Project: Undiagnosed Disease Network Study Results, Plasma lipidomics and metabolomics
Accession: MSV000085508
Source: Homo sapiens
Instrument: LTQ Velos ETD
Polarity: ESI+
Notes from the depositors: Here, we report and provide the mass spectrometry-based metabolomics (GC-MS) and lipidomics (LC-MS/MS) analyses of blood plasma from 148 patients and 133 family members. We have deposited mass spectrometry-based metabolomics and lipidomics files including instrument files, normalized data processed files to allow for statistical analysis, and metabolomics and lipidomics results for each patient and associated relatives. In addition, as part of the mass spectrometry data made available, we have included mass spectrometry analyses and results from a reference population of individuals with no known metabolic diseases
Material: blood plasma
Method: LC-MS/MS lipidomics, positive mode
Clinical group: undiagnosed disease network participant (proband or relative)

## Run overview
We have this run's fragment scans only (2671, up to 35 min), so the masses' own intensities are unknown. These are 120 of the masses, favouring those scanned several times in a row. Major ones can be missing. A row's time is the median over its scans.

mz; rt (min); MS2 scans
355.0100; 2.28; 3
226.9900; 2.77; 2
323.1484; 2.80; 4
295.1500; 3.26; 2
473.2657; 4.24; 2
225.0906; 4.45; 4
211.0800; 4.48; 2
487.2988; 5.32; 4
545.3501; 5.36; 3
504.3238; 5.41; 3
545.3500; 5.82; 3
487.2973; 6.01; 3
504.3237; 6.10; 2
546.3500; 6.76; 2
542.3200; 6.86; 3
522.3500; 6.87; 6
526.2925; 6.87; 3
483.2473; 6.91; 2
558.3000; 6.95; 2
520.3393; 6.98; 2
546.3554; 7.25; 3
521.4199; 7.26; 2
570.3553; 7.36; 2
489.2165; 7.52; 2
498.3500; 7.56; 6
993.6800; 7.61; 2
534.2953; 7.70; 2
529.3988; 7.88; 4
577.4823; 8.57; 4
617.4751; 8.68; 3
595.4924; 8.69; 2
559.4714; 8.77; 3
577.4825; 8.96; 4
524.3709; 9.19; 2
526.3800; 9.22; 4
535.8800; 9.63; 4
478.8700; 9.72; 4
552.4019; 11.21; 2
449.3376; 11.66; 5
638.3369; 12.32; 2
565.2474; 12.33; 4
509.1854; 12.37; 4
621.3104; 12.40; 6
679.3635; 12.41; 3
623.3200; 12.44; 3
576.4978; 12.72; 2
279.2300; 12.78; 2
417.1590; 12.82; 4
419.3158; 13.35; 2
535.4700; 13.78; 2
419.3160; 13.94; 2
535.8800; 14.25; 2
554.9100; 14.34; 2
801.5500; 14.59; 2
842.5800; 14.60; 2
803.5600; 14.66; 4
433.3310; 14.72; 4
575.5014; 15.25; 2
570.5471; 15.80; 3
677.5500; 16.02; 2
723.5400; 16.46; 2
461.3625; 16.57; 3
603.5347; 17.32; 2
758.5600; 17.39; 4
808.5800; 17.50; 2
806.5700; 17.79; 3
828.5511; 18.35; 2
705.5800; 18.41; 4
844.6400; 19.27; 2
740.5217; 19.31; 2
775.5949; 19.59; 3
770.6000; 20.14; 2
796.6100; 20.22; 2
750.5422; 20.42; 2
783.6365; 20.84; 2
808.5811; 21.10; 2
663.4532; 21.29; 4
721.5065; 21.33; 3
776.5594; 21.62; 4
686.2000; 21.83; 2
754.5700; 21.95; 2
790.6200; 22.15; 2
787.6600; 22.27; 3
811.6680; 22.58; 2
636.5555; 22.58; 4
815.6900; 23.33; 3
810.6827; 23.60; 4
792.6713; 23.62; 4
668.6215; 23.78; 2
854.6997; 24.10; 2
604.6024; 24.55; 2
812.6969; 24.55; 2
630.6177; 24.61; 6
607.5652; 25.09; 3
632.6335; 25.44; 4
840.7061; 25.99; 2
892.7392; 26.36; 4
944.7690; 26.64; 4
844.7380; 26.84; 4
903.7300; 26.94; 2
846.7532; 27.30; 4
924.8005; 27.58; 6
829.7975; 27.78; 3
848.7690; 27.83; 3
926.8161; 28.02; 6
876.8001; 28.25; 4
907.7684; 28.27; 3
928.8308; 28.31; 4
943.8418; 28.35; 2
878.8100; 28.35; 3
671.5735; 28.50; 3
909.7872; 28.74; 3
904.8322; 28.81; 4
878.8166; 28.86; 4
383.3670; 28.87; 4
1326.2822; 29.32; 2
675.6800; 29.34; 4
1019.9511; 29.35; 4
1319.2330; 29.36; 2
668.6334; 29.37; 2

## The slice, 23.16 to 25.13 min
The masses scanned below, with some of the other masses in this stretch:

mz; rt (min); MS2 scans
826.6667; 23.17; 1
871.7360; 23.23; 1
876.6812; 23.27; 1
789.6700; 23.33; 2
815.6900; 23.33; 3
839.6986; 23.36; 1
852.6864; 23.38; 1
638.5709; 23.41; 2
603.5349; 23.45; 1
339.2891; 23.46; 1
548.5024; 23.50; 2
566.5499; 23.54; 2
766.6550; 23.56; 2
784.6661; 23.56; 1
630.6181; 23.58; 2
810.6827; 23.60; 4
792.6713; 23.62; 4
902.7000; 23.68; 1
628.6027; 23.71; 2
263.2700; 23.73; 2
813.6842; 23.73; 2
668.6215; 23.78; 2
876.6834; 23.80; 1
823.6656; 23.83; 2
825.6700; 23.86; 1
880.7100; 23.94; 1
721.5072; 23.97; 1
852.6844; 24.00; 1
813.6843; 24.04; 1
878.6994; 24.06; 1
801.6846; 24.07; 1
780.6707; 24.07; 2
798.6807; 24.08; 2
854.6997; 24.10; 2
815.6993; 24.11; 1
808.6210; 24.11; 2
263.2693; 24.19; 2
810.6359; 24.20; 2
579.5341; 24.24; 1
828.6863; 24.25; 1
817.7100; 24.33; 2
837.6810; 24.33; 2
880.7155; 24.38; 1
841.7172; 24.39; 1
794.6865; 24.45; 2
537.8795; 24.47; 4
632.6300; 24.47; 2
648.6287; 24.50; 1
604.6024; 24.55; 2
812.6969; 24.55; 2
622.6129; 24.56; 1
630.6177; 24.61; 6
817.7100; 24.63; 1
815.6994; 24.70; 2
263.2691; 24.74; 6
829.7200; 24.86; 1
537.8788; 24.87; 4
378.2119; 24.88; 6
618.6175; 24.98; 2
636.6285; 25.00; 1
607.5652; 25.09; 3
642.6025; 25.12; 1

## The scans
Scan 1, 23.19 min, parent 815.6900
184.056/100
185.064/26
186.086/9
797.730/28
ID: Best ion formula, uncertain: C47H94N2O6P+. What was isolated is the M+2 isotope of that ion.

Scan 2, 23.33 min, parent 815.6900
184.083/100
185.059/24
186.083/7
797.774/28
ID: Best ion formula, uncertain: C47H94N2O6P+. What was isolated is the M+2 isotope of that ion.

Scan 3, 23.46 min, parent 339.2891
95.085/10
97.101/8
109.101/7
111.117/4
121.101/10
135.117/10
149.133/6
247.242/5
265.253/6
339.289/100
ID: Composition C21H39O3+; not identified further. Estimated probability 1.00.
Annotated peaks:
  339.289 = C21H39O3+ precursor
  265.253 = C18H33O+
  247.242 = C18H31+
  149.133 = C11H17+
  135.117 = C10H15+
  121.101 = C9H13+
  111.117 = C8H15+
  109.101 = C8H13+
  97.101 = C7H13+
  95.085 = C7H11+

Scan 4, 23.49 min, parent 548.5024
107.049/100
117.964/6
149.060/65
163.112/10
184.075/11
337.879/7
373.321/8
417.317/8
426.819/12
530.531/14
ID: Likely Irganox 1076, CCCCCCCCCCCCCCCCCCOC(=O)CCc1cc(C(C)(C)C)c(O)c(C(C)(C)C)c1 or a close isomer (C35H62O3, [M+NH4]+). A better scan would help confirm this. Estimated probability 0.78.
Annotated peaks:
  163.112 = C11H15O+
  149.060 = C9H9O2+
  107.049 = C7H7O+

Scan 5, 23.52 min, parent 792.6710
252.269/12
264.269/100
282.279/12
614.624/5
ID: Probably HexCer 42:2;O2, C48H91NO8, as [M+H-H2O]+. Estimated probability 0.82.
Annotated peaks:
  614.624 = C42H80NO+
  282.279 = C18H36NO+
  264.269 = C18H34N+
  252.269 = C17H34N+

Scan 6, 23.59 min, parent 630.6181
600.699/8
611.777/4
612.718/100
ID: Composition C42H80NO2+; not identified further. A better scan would help confirm this. Much of the strong signal is not assigned to this ion.

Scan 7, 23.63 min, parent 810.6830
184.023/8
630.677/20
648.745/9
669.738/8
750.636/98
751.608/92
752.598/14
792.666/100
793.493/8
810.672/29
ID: Best ion formula, uncertain: C48H92NO8+. A better scan would help confirm this. Estimated probability 0.69.
Annotated peaks:
  751.608 = C45H83O8+
  750.636 = C46H86O7+•
  184.023 = C7H6NO5+

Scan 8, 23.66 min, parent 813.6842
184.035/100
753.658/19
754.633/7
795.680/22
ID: Best ion formula, uncertain: C47H94N2O6P+. A better scan would help confirm this.

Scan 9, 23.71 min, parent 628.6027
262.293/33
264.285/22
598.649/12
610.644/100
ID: Composition C42H78NO2+; not identified further. A better scan would help confirm this. Much of the strong signal is not assigned to this ion.

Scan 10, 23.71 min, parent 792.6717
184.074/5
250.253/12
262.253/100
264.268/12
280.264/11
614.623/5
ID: Tentatively the lipid HexCer 42:2;O2 (C48H91NO8, [M+H-H2O]+). Estimated probability 0.61.
Annotated peaks:
  614.623 = C42H80NO+
  280.264 = C18H34NO+
  264.268 = C18H34N+
  262.253 = C18H32N+
  250.253 = C17H32N+

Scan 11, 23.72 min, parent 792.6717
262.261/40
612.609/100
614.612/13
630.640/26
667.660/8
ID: C48H90NO7+; most likely C48H91NO8 as [M+H-H2O]+. No structure assigned. Estimated probability 0.74.
Annotated peaks:
  667.660 = C43H87O4+
  612.609 = C42H78NO+

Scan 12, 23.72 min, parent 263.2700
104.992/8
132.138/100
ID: Best ion formula, uncertain: C14H35N2O2+. Estimated probability 0.74.
Annotated peaks:
  132.138 = C7H18NO+

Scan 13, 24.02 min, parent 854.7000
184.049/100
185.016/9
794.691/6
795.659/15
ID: Best ion formula, uncertain: C50H97NO7P+. A better scan would help confirm this. Estimated probability 0.74.

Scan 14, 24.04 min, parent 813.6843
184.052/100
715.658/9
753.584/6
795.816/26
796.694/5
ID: C47H94N2O6P+; most likely C47H93N2O6P as [M+H]+. No structure assigned. A better scan would help confirm this. Estimated probability 0.77.

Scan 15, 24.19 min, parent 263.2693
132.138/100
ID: Best ion formula, uncertain: C14H35N2O2+. Estimated probability 0.74.
Annotated peaks:
  132.138 = C7H18NO+

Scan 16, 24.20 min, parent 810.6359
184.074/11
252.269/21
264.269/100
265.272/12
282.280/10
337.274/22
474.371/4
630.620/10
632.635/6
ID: Best ion formula, uncertain: C47H89NO7P+. A better scan would help confirm this. Estimated probability 0.74.
Annotated peaks:
  632.635 = C42H82NO2+
  630.620 = C42H80NO2+
  474.371 = C26H53NO4P+
  337.274 = C21H37O3+
  282.280 = C18H36NO+
  264.269 = C18H34N+
  252.269 = C17H34N+
  184.074 = C5H15NO4P+

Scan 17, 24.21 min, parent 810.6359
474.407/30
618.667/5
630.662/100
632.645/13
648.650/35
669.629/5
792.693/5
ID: Best ion formula, uncertain: C47H89NO7P+. A better scan would help confirm this.

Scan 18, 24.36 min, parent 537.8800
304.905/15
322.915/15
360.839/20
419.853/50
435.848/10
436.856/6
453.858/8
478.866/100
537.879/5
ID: Likely inorganic or metal-containing ion. Estimated probability 0.80.

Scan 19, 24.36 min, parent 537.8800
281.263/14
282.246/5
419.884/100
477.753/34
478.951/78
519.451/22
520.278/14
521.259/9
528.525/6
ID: Likely inorganic or metal-containing ion. A better scan would help confirm this. Estimated probability 0.78.

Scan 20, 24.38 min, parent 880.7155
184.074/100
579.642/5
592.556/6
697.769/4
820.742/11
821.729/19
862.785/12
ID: Level 3: PC O-44:4 | C52H98NO7P | [M+H]+. Only the total of carbons and double bonds is known.
Annotated peaks:
  579.642 = C40H83O+
  184.074 = C5H15NO4P+

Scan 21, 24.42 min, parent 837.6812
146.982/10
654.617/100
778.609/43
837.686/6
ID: Probably SM 42:1;O2, C47H95N2O6P, as [M+Na]+. Estimated probability 0.83.
Annotated peaks:
  837.686 = C47H95N2NaO6P+ precursor
  778.609 = C44H86NNaO6P+
  146.982 = C2H5NaO4P+

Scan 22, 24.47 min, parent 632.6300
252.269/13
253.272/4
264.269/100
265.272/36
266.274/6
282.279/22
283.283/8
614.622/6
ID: C42H82NO2+; most likely C42H83NO3 as [M+H-H2O]+. No structure assigned. Estimated probability 0.99.
Annotated peaks:
  614.622 = C42H80NO+
  282.279 = C18H36NO+
  264.269 = C18H34N+
  252.269 = C17H34N+

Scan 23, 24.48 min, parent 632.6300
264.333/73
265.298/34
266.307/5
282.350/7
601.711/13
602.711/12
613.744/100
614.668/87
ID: Likely inorganic or metal-containing ion. A better scan would help confirm this. Estimated probability 0.78.

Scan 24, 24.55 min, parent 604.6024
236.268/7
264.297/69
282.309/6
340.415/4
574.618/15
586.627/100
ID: Best ion formula, uncertain: C40H78NO2+. A better scan would help confirm this. Much of the strong signal is not assigned to this ion.

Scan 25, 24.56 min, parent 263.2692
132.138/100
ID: Best ion formula, uncertain: C14H35N2O2+. Estimated probability 0.74.
Annotated peaks:
  132.138 = C7H18NO+

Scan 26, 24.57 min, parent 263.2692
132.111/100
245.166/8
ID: Best ion formula, uncertain: C14H35N2O2+. A better scan would help confirm this. Much of the strong signal is not assigned to this ion.

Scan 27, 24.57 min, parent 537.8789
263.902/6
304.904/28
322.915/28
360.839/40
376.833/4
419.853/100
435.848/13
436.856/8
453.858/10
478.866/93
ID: Likely inorganic or metal-containing ion. Estimated probability 0.80.

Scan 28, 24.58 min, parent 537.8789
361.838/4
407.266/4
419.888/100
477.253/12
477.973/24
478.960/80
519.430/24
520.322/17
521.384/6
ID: Likely inorganic or metal-containing ion. Estimated probability 0.80.

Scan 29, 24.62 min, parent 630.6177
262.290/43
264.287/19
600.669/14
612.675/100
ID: Composition C42H80NO2+; not identified further. A better scan would help confirm this. Much of the strong signal is not assigned to this ion.

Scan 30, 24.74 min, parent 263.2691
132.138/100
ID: Best ion formula, uncertain: C14H35N2O2+. Estimated probability 0.74.
Annotated peaks:
  132.138 = C7H18NO+

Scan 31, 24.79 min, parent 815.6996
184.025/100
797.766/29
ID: Tentatively the lipid SM 42:1;O2 (C47H95N2O6P, [M+H]+). Estimated probability 0.51.

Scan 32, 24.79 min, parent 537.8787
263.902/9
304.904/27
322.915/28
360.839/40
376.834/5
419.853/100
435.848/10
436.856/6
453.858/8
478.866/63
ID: Likely inorganic or metal-containing ion. Estimated probability 0.80.

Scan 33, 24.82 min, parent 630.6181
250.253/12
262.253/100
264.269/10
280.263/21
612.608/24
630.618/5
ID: Tentatively the lipid Cer 42:2;O2 (C42H81NO3, [M+H-H2O]+). Estimated probability 0.64.
Annotated peaks:
  630.618 = C42H80NO2+ precursor
  612.608 = C42H78NO+
  280.263 = C18H34NO+
  264.269 = C18H34N+
  262.253 = C18H32N+
  250.253 = C17H32N+

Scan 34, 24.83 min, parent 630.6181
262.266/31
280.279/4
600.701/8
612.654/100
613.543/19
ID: Likely inorganic or metal-containing ion. A better scan would help confirm this. Estimated probability 0.78.

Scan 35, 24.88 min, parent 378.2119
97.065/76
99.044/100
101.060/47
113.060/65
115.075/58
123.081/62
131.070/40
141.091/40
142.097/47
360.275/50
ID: Best ion formula, uncertain: C17H32NO8+. The call may need more than this one scan. Estimated probability 0.62.
Annotated peaks:
  141.091 = C8H13O2+
  131.070 = C6H11O3+
  123.081 = C8H11O+
  115.075 = C6H11O2+
  113.060 = C6H9O2+
  101.060 = C5H9O2+
  99.044 = C5H7O2+
  97.065 = C6H9O+

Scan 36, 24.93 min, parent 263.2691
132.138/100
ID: Best ion formula, uncertain: C14H35N2O2+. Estimated probability 0.74.
Annotated peaks:
  132.138 = C7H18NO+

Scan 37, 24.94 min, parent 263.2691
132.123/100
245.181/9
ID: Best ion formula, uncertain: C14H35N2O2+. A better scan would help confirm this. Much of the strong signal is not assigned to this ion.

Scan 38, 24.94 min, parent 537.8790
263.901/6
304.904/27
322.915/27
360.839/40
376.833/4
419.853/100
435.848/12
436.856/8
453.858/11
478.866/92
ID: Likely inorganic or metal-containing ion. Estimated probability 0.80.

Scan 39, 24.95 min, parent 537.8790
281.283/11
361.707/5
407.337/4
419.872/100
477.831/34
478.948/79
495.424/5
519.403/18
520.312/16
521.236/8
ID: Likely inorganic or metal-containing ion. A better scan would help confirm this. Estimated probability 0.74.

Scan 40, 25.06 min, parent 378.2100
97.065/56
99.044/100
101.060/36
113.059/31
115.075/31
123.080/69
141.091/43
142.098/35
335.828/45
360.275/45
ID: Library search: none. No formula scored well. Small ions: 141.091 C8H13O2+, 101.060 C5H9O2+, 99.044 C5H7O2+, 97.065 C6H9O+.

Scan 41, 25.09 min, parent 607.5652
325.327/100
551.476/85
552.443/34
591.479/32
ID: Composition C39H75O4+; not identified further. A better scan would help confirm this.

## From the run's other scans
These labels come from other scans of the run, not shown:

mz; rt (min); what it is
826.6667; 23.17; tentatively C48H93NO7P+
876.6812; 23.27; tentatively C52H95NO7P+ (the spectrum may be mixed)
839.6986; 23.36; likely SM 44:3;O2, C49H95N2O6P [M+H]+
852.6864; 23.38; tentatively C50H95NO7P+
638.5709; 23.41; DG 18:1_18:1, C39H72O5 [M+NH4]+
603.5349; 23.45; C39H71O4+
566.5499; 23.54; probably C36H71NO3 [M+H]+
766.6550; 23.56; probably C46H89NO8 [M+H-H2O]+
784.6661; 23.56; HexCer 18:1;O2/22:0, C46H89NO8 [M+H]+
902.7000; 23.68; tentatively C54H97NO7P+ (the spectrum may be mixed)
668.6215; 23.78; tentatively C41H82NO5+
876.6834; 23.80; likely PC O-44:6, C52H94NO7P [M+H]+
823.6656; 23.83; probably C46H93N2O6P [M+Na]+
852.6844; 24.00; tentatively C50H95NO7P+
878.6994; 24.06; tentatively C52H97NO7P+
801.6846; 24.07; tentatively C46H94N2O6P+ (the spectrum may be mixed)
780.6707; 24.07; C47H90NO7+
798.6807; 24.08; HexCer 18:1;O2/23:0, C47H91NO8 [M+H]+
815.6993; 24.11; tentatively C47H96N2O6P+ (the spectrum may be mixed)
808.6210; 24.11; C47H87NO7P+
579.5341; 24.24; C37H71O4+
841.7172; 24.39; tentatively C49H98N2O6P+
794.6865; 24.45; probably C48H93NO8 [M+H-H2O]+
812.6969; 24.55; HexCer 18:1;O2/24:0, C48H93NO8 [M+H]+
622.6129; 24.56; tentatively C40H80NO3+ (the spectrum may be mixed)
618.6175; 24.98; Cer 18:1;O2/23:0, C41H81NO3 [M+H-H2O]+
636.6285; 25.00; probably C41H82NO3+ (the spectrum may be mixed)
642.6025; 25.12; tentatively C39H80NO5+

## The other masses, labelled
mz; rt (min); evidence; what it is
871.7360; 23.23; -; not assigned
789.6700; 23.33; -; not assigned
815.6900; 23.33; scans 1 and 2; perhaps an isotope peak of C47H94N2O6P+
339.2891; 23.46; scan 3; C21H39O3+
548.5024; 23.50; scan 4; likely Irganox 1076 or an isomer, C35H62O3 [M+NH4]+, usually a lab contaminant
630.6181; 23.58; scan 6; probably C42H80NO2+ (the spectrum may be mixed)
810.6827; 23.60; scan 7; tentatively C48H92NO8+
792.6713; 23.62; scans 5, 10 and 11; likely HexCer 42:2;O2, C48H91NO8 [M+H-H2O]+
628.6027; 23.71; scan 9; probably C42H78NO2+ (the spectrum may be mixed)
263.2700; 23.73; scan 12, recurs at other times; tentatively C14H35N2O2+ (perhaps background, or a peak's tail)
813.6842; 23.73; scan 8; tentatively C47H94N2O6P+
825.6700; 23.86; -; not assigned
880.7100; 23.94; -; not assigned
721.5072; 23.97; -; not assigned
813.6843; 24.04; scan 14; probably C47H93N2O6P [M+H]+
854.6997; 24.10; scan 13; tentatively C50H97NO7P+
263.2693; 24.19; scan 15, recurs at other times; tentatively C14H35N2O2+ (perhaps background, or a peak's tail)
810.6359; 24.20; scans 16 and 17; tentatively C47H89NO7P+
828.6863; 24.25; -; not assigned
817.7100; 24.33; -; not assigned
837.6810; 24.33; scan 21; likely SM 42:1;O2, C47H95N2O6P [M+Na]+
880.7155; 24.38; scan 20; PC O-44:4, C52H98NO7P [M+H]+
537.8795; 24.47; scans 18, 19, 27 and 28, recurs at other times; probably an inorganic or metal-containing ion (perhaps background, or a peak's tail)
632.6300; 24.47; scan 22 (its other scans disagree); probably C42H83NO3 [M+H-H2O]+
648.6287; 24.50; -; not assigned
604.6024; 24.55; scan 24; tentatively C40H78NO2+ (the spectrum may be mixed)
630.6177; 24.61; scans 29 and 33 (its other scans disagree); tentatively Cer 42:2;O2, C42H81NO3 [M+H-H2O]+
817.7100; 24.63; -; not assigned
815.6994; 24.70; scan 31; tentatively SM 42:1;O2, C47H95N2O6P [M+H]+
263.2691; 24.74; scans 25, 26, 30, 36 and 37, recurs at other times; tentatively C14H35N2O2+ (perhaps background, or a peak's tail)
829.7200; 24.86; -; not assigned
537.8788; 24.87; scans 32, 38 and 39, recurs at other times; probably an inorganic or metal-containing ion (perhaps background, or a peak's tail)
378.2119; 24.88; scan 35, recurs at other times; tentatively C17H32NO8+ (perhaps background, or a peak's tail)
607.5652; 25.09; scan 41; probably C39H75O4+